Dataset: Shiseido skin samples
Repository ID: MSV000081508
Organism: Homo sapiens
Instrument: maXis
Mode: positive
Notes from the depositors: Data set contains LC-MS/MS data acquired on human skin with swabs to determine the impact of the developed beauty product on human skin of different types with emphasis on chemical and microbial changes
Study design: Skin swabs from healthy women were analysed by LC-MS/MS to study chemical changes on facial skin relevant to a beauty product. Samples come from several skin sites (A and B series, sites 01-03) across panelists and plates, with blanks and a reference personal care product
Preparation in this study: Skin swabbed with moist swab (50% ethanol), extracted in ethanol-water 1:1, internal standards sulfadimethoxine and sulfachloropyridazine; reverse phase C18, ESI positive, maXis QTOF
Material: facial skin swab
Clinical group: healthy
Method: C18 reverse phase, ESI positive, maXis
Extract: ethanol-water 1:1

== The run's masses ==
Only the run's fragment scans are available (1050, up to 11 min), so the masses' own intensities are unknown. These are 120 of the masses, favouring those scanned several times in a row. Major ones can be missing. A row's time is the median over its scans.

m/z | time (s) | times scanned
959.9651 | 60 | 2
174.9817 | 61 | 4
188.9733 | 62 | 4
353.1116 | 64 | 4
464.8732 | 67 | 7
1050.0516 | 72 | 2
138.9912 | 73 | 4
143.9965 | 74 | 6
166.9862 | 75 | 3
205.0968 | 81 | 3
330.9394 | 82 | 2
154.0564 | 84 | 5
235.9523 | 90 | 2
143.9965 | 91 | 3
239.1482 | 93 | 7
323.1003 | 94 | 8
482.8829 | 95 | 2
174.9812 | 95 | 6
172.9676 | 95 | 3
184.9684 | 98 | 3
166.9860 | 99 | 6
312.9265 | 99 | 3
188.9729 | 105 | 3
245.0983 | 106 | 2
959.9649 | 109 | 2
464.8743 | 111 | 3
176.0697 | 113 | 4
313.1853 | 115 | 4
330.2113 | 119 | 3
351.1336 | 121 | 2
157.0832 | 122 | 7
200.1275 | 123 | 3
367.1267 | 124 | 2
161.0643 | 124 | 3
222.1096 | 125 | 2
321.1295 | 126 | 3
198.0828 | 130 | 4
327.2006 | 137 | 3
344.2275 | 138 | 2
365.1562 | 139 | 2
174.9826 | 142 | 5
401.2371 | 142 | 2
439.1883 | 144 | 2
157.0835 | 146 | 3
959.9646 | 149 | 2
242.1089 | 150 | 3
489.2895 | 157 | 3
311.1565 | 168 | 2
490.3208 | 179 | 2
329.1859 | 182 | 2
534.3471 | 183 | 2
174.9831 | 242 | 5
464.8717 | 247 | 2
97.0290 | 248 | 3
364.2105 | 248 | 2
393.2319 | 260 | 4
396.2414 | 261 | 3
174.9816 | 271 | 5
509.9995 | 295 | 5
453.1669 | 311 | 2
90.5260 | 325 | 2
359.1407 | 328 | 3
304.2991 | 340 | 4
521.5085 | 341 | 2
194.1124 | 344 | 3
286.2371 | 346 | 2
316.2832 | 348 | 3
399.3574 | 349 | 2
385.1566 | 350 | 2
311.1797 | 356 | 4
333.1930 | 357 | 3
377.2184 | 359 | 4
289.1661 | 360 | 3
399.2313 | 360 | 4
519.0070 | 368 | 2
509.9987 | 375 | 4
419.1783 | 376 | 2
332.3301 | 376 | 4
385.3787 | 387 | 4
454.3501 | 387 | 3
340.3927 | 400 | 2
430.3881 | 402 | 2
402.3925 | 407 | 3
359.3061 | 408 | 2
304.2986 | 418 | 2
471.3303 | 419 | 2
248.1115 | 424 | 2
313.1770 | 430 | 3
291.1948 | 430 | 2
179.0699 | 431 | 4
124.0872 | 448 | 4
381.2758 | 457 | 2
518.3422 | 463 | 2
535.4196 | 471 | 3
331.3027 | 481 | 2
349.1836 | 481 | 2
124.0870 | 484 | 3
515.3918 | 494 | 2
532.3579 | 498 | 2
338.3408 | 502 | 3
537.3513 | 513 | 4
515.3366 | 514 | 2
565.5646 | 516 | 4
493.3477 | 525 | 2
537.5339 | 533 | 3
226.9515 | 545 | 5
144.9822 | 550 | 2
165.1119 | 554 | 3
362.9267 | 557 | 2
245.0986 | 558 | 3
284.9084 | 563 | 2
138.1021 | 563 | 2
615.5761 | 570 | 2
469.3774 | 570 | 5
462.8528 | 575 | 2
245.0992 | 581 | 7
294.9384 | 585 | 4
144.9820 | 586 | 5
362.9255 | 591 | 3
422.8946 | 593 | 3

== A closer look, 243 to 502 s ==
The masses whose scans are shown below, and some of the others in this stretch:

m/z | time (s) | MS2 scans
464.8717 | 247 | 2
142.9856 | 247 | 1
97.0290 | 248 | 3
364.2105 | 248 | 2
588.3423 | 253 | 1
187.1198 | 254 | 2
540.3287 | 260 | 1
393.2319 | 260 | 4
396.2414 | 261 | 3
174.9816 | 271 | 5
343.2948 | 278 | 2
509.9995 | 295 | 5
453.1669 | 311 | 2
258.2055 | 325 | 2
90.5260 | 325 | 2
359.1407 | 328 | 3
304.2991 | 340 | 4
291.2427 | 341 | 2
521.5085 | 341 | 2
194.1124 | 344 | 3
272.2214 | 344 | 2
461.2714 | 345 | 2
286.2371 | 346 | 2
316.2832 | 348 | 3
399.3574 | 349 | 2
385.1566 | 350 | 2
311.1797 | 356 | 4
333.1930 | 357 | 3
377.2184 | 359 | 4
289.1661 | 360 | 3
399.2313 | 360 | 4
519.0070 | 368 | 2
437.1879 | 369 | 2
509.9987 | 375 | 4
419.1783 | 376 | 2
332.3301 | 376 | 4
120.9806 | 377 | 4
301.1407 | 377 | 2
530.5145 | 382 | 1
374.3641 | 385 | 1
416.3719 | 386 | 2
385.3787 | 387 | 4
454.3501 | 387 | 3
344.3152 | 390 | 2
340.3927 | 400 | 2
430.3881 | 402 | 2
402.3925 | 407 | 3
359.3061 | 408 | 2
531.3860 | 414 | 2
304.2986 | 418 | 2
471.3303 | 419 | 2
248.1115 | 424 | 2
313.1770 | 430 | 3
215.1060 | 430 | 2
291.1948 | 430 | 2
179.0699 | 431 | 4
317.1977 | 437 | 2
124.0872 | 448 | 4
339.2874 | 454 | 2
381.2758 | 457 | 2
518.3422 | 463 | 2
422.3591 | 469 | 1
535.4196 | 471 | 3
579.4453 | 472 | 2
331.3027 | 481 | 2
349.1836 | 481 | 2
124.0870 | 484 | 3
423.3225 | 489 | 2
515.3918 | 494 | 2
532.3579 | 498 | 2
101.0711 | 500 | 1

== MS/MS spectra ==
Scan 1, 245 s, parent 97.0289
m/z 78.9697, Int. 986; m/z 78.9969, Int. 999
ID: Best ion formula, uncertain: C5H5O2+. This scan alone may not settle the call.

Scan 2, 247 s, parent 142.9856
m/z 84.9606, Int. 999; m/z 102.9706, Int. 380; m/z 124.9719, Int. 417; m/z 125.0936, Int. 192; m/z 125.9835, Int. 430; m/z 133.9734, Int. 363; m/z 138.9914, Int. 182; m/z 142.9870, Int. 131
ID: Likely inorganic or metal-containing ion. Confidence 0.80.

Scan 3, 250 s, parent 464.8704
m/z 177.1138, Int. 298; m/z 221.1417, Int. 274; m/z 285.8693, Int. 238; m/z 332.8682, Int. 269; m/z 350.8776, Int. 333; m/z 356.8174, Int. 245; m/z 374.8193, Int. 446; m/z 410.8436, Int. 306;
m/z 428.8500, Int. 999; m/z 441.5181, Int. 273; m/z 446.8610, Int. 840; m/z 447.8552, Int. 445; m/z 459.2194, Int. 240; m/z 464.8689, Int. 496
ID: Neutral losses: H2O to 446.8610, 2 H2O to 428.8500.

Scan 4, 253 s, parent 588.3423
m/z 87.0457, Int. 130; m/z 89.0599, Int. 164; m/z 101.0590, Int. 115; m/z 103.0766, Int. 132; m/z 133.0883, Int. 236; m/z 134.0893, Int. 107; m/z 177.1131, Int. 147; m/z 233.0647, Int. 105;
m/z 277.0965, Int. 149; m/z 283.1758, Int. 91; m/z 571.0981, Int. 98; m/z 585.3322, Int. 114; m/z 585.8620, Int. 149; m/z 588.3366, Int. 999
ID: Fragments with one fitting formula: 89.0599 C4H9O2+, 87.0457 C4H7O2+. Commonly read as 89.0599 (polyethylene glycol unit), though other structures fit.

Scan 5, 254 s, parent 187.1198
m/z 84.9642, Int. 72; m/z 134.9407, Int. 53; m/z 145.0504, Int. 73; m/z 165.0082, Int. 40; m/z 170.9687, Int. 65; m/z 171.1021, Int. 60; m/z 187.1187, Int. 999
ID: Ion formula C10H16N2Na+; adduct and structure open. This ion alone may not settle the call.

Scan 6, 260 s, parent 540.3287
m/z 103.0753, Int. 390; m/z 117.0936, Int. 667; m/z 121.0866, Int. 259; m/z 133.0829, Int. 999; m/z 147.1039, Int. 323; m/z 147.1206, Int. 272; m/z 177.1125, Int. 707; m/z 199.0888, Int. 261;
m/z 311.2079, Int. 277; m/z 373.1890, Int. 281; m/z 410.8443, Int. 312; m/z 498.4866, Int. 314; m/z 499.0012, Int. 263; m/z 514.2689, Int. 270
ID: No confident match or formula.

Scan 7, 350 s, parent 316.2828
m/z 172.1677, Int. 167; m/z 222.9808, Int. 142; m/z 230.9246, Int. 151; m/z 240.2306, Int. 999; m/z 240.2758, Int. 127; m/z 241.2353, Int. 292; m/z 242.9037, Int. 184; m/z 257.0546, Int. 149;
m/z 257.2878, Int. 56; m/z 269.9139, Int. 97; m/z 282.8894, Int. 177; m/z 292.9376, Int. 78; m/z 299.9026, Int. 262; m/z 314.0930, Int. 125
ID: Best ion formula, uncertain: C18H38NO3+. This scan alone may not settle the call.

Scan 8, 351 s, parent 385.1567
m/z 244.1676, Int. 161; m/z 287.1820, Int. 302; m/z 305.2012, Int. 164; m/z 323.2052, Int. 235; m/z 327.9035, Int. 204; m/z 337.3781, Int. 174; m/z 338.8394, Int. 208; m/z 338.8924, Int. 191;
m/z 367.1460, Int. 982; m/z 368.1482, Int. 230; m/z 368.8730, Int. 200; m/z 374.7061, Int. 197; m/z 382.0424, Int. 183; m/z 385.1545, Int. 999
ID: Neutral losses: H2O to 367.1460, SO3 to 305.2012, H3PO4 to 287.1820.

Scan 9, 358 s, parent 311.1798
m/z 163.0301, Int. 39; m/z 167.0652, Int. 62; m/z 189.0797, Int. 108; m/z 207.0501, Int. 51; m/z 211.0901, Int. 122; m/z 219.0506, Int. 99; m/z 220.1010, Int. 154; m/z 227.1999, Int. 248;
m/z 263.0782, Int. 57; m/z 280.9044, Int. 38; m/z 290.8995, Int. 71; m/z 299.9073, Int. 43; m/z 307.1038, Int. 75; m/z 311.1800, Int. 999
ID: Tentative formulas, best first: C16H27N2O2S+ 0.14.

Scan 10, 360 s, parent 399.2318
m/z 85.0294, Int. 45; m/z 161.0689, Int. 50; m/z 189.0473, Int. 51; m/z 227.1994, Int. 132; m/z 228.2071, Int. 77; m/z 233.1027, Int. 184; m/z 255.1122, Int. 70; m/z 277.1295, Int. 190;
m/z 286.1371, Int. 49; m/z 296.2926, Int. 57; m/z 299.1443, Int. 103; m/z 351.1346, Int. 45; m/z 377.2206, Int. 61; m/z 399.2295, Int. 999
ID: Fragments with one fitting formula: 85.0294 C4H5O2+.

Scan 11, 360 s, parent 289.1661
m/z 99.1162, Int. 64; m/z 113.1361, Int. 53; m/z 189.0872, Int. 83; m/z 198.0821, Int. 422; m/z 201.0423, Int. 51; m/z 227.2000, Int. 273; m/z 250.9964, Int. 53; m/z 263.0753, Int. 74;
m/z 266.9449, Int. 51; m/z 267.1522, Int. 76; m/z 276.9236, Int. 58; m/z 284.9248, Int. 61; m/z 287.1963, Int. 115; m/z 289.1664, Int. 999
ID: Neutral losses: C6H8O6 to 113.1361. Fragments with one fitting formula: 99.1162 C7H15+.

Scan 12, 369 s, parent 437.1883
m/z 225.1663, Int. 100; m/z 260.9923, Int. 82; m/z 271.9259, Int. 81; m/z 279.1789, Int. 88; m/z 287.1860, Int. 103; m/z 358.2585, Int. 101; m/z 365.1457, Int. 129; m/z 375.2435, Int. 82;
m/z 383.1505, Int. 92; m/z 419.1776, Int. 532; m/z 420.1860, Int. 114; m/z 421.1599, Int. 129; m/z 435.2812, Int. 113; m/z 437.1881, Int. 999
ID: Tentative formulas, best first: C16H29N4O10+ 0.12; C18H34N2O6PS+ 0.09. Neutral losses: H2O to 419.1776.

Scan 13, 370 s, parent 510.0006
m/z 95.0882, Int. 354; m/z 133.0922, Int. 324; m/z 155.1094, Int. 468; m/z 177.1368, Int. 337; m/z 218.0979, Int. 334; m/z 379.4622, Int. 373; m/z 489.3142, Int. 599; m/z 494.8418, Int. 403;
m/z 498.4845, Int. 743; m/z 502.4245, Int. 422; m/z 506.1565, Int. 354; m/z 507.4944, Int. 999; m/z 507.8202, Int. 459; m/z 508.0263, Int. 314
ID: Not annotated.

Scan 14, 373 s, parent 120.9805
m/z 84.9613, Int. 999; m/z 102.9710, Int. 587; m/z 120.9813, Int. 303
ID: Likely inorganic or metal-containing ion. This scan alone may not settle the call. Confidence 0.77.

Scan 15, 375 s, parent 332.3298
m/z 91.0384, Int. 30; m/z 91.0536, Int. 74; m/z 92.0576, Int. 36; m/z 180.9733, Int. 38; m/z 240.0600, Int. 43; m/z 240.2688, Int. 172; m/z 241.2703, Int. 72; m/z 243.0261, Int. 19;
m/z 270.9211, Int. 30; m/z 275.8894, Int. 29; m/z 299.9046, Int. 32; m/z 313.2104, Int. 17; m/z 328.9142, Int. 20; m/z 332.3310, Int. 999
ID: Ion formula C23H42N+; adduct and structure open. This scan alone may not settle the call.

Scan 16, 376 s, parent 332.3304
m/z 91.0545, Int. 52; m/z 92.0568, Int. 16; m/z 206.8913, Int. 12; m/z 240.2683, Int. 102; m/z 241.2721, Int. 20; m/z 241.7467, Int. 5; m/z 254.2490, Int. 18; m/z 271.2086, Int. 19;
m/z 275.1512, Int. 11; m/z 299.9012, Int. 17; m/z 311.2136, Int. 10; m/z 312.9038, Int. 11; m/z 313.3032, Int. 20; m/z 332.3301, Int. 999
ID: Ion formula C23H42N+; adduct and structure open. This scan alone may not settle the call.

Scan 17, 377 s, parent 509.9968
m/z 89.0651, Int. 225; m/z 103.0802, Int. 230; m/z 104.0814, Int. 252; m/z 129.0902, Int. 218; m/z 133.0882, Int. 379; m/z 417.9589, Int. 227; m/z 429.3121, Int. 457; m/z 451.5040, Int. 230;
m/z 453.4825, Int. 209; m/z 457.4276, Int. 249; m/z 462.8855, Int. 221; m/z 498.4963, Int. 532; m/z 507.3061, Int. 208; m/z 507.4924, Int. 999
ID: Fragments with one fitting formula: 104.0814 C3H10N3O+.

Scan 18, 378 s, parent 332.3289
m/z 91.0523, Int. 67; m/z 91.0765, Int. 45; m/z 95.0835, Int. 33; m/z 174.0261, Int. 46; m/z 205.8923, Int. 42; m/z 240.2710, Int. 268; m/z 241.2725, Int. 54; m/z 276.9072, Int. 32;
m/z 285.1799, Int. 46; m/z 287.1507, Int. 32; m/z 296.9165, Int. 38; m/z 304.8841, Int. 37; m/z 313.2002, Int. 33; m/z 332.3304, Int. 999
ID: Tentatively Benzyl-dimethyl-tetradecylammonium, CCCCCCCCCCCCCC[N+](C)(C)Cc1ccccc1 or a related isomer (C23H42N, [M]+).

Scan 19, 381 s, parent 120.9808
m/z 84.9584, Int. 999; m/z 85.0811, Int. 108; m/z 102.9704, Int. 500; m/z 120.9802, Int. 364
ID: Likely inorganic or metal-containing ion. This scan alone may not settle the call. Confidence 0.58.

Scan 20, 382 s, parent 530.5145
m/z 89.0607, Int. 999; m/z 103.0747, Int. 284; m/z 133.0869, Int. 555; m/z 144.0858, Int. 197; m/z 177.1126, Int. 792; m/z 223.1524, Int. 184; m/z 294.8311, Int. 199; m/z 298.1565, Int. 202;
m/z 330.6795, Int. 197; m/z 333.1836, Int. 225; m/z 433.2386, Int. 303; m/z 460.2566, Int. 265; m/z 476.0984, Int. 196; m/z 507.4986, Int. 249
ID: Best ion formula, uncertain: C32H68NO4+. Some main peaks are unassigned, so the spectrum may be mixed.

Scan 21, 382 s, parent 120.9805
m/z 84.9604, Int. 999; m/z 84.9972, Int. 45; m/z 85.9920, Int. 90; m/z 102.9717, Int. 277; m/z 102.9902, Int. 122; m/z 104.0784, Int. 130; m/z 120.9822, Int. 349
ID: Likely inorganic or metal-containing ion. This scan alone may not settle the call. Confidence 0.76.

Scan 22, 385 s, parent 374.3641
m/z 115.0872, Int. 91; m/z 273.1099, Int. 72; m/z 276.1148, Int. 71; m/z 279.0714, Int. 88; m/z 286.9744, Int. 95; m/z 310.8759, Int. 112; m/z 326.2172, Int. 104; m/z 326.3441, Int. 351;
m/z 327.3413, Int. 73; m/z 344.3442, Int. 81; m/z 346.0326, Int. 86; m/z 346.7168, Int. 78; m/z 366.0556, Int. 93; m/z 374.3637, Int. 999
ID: Fragments with one fitting formula: 115.0872 C5H11N2O+.

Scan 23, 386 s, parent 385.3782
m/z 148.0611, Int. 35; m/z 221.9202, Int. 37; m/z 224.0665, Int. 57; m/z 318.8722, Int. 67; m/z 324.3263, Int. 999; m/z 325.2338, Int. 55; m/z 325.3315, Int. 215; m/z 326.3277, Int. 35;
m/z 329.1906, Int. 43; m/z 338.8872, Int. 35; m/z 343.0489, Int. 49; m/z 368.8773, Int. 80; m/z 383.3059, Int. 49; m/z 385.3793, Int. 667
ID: Likely formula C23H48N2O2 ([M+H]+, ion C23H49N2O2+). This scan alone may not settle the call. Confidence 0.71.
Assigned peaks: m/z 385.3793 precursor | m/z 324.3263 C21H42NO+ (loss of C2H7NO)
Structure candidates for C23H48N2O2 [M+H]+, most likely first: N,N-dimethyl-3-(octadecanoylamino)propan-1-amine oxide, CCCCCCCCCCCCCCCCCC(=O)NCCC[N+](C)(C)[O-]: 0.31 | other: 0.69

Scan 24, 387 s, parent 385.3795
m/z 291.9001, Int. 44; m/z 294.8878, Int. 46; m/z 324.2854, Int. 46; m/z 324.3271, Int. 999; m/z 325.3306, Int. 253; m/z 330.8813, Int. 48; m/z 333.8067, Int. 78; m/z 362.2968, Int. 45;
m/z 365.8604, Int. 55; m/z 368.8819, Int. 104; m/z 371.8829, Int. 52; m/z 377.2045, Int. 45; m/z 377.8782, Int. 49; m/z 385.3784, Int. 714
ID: Likely formula C23H48N2O2 ([M+H]+, ion C23H49N2O2+). This scan alone may not settle the call. Confidence 0.71.
Assigned peaks: m/z 385.3784 precursor | m/z 324.3271 C21H42NO+ (loss of C2H7NO)
Structure candidates for C23H48N2O2 [M+H]+, most likely first: N,N-dimethyl-3-(octadecanoylamino)propan-1-amine oxide, CCCCCCCCCCCCCCCCCC(=O)NCCC[N+](C)(C)[O-]: 0.31 | other: 0.69

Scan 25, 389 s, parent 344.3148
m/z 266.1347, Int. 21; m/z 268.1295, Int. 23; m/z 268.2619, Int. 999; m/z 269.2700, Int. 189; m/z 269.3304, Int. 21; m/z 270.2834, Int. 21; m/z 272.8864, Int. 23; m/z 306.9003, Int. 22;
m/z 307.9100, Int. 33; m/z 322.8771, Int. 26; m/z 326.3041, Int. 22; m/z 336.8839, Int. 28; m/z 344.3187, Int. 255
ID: Best ion formula, uncertain: C20H42NO3+. This scan alone may not settle the call. Confidence 0.72.
Assigned peaks: m/z 344.3187 precursor | m/z 268.2619 C17H34NO+ (loss of C3H8O2)

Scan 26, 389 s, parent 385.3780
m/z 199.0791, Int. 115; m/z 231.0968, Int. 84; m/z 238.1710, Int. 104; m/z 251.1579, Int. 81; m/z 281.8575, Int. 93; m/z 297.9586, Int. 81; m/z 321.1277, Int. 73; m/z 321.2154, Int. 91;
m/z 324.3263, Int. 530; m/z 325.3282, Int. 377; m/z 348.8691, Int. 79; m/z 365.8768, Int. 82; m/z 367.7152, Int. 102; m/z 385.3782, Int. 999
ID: Best ion formula, uncertain: C23H49N2O2+. This scan alone may not settle the call.

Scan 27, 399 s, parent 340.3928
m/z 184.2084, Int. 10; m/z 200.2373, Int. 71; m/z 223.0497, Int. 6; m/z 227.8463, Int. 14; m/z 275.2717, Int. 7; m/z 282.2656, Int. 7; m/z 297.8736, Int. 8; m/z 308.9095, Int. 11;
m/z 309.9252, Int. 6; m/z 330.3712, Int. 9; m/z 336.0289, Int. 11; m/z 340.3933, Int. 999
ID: Best ion formula, uncertain: C23H50N+. This scan alone may not settle the call.

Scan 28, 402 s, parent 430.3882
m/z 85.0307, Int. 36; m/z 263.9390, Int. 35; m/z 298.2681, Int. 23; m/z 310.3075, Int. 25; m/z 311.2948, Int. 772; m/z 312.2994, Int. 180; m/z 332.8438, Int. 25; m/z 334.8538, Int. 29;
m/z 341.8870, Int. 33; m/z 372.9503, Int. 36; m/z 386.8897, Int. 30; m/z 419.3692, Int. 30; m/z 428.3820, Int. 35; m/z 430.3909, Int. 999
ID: Best ion formula, uncertain: C25H52NO4+. This scan alone may not settle the call. Confidence 0.81.
Assigned peaks: m/z 430.3909 precursor | m/z 311.2948 C20H39O2+ (loss of C5H13NO2)

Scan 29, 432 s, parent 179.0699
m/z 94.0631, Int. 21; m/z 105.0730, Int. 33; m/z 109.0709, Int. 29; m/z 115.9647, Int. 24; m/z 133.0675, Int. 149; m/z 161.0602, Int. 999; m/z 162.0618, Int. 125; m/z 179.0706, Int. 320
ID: Tentatively 4-Methoxycinnamic acid, COc1ccc(C=CC(=O)O)cc1 or a related isomer (C10H10O3, [M+H]+). This scan alone may not settle the call. Confidence 0.57.
Assigned peaks: m/z 179.0706 precursor | m/z 161.0602 C10H9O2+ (loss of H2O)
Structure candidates for C10H10O3 [M+H]+, most likely first: 4-Methoxycinnamic acid, COc1ccc(C=CC(=O)O)cc1: 0.32 | other: 0.68

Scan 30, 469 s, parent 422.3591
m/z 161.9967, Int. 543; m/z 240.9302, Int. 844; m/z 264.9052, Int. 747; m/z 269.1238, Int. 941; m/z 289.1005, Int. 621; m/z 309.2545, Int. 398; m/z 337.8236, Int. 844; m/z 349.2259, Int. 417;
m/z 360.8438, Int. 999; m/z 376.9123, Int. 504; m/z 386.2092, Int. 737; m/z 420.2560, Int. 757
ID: Best ion formula, uncertain: C24H49NNaO3+. This ion alone may not settle the call.

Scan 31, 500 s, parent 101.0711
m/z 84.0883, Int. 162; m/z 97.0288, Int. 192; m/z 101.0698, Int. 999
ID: Best ion formula, uncertain: C4H9N2O+. This scan alone may not settle the call.

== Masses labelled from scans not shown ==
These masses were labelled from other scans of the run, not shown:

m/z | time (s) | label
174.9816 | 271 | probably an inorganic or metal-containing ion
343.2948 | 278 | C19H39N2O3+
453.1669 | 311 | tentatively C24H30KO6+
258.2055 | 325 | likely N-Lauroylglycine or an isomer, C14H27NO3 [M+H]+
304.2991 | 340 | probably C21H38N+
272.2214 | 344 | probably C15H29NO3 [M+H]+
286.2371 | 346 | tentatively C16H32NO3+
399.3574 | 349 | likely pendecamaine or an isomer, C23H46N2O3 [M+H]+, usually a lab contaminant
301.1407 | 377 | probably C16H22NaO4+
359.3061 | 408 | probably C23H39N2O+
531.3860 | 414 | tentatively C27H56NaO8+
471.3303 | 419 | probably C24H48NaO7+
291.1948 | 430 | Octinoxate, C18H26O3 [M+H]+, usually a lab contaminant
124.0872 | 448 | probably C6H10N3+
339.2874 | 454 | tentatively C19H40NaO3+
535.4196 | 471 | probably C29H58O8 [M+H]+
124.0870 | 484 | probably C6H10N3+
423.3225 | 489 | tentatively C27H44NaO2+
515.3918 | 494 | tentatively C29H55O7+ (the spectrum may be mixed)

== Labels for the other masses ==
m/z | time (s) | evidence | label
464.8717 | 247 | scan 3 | unlabelled
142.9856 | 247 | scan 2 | probably an inorganic or metal-containing ion
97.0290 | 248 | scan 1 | tentatively C5H5O2+
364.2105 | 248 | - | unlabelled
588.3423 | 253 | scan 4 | unlabelled
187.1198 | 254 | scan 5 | probably C10H16N2Na+
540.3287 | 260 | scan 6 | unlabelled
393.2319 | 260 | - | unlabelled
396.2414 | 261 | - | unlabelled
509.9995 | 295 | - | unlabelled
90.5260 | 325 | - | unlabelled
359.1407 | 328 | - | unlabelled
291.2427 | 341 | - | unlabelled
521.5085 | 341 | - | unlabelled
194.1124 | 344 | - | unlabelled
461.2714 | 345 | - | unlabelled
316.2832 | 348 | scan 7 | tentatively C18H38NO3+
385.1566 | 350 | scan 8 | unlabelled
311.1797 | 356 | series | probably an ethoxylated polymer, one of a series 44.026 Da apart in neutral mass
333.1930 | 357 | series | probably an ethoxylated polymer, one of a series 44.026 Da apart in neutral mass
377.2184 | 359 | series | probably an ethoxylated polymer, one of a series 44.026 Da apart in neutral mass
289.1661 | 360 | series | probably an ethoxylated polymer, one of a series 44.026 Da apart in neutral mass
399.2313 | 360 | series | probably an ethoxylated polymer, one of a series 44.026 Da apart in neutral mass
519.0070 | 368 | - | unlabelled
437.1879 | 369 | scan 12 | unlabelled
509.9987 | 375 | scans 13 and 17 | unlabelled
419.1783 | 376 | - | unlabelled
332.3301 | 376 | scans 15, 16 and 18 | tentatively Benzyl-dimethyl-tetradecylammonium or an isomer, C23H42N [M]+, usually a lab contaminant
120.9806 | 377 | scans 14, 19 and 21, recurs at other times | probably an inorganic or metal-containing ion (perhaps background, or a peak's tail)
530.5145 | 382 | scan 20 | tentatively C32H68NO4+ (the spectrum may be mixed)
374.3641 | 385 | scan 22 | unlabelled
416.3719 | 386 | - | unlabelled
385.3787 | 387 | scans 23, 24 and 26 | probably C23H48N2O2 [M+H]+
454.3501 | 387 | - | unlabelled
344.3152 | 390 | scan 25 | tentatively C20H42NO3+
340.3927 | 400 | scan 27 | tentatively C23H50N+
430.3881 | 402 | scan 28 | tentatively C25H52NO4+
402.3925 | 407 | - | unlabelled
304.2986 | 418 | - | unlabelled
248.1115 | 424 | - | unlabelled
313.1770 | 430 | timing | probably [M+Na]+ of the molecule that gives 291.1948 (Octinoxate), usually a lab contaminant
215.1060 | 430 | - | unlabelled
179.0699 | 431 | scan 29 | tentatively 4-Methoxycinnamic acid or an isomer, C10H10O3 [M+H]+
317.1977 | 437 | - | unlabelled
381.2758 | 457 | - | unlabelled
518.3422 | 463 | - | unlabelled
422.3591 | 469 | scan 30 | tentatively C24H49NNaO3+
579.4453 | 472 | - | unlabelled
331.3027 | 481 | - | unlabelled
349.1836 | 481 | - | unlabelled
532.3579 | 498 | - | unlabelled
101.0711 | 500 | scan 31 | tentatively C4H9N2O+

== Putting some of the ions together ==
- At 430 s, 2 masses probably come from one molecule, Octinoxate (C18H26O3), usually a lab contaminant: 291.1948 [M+H]+ and 313.1770 [M+Na]+.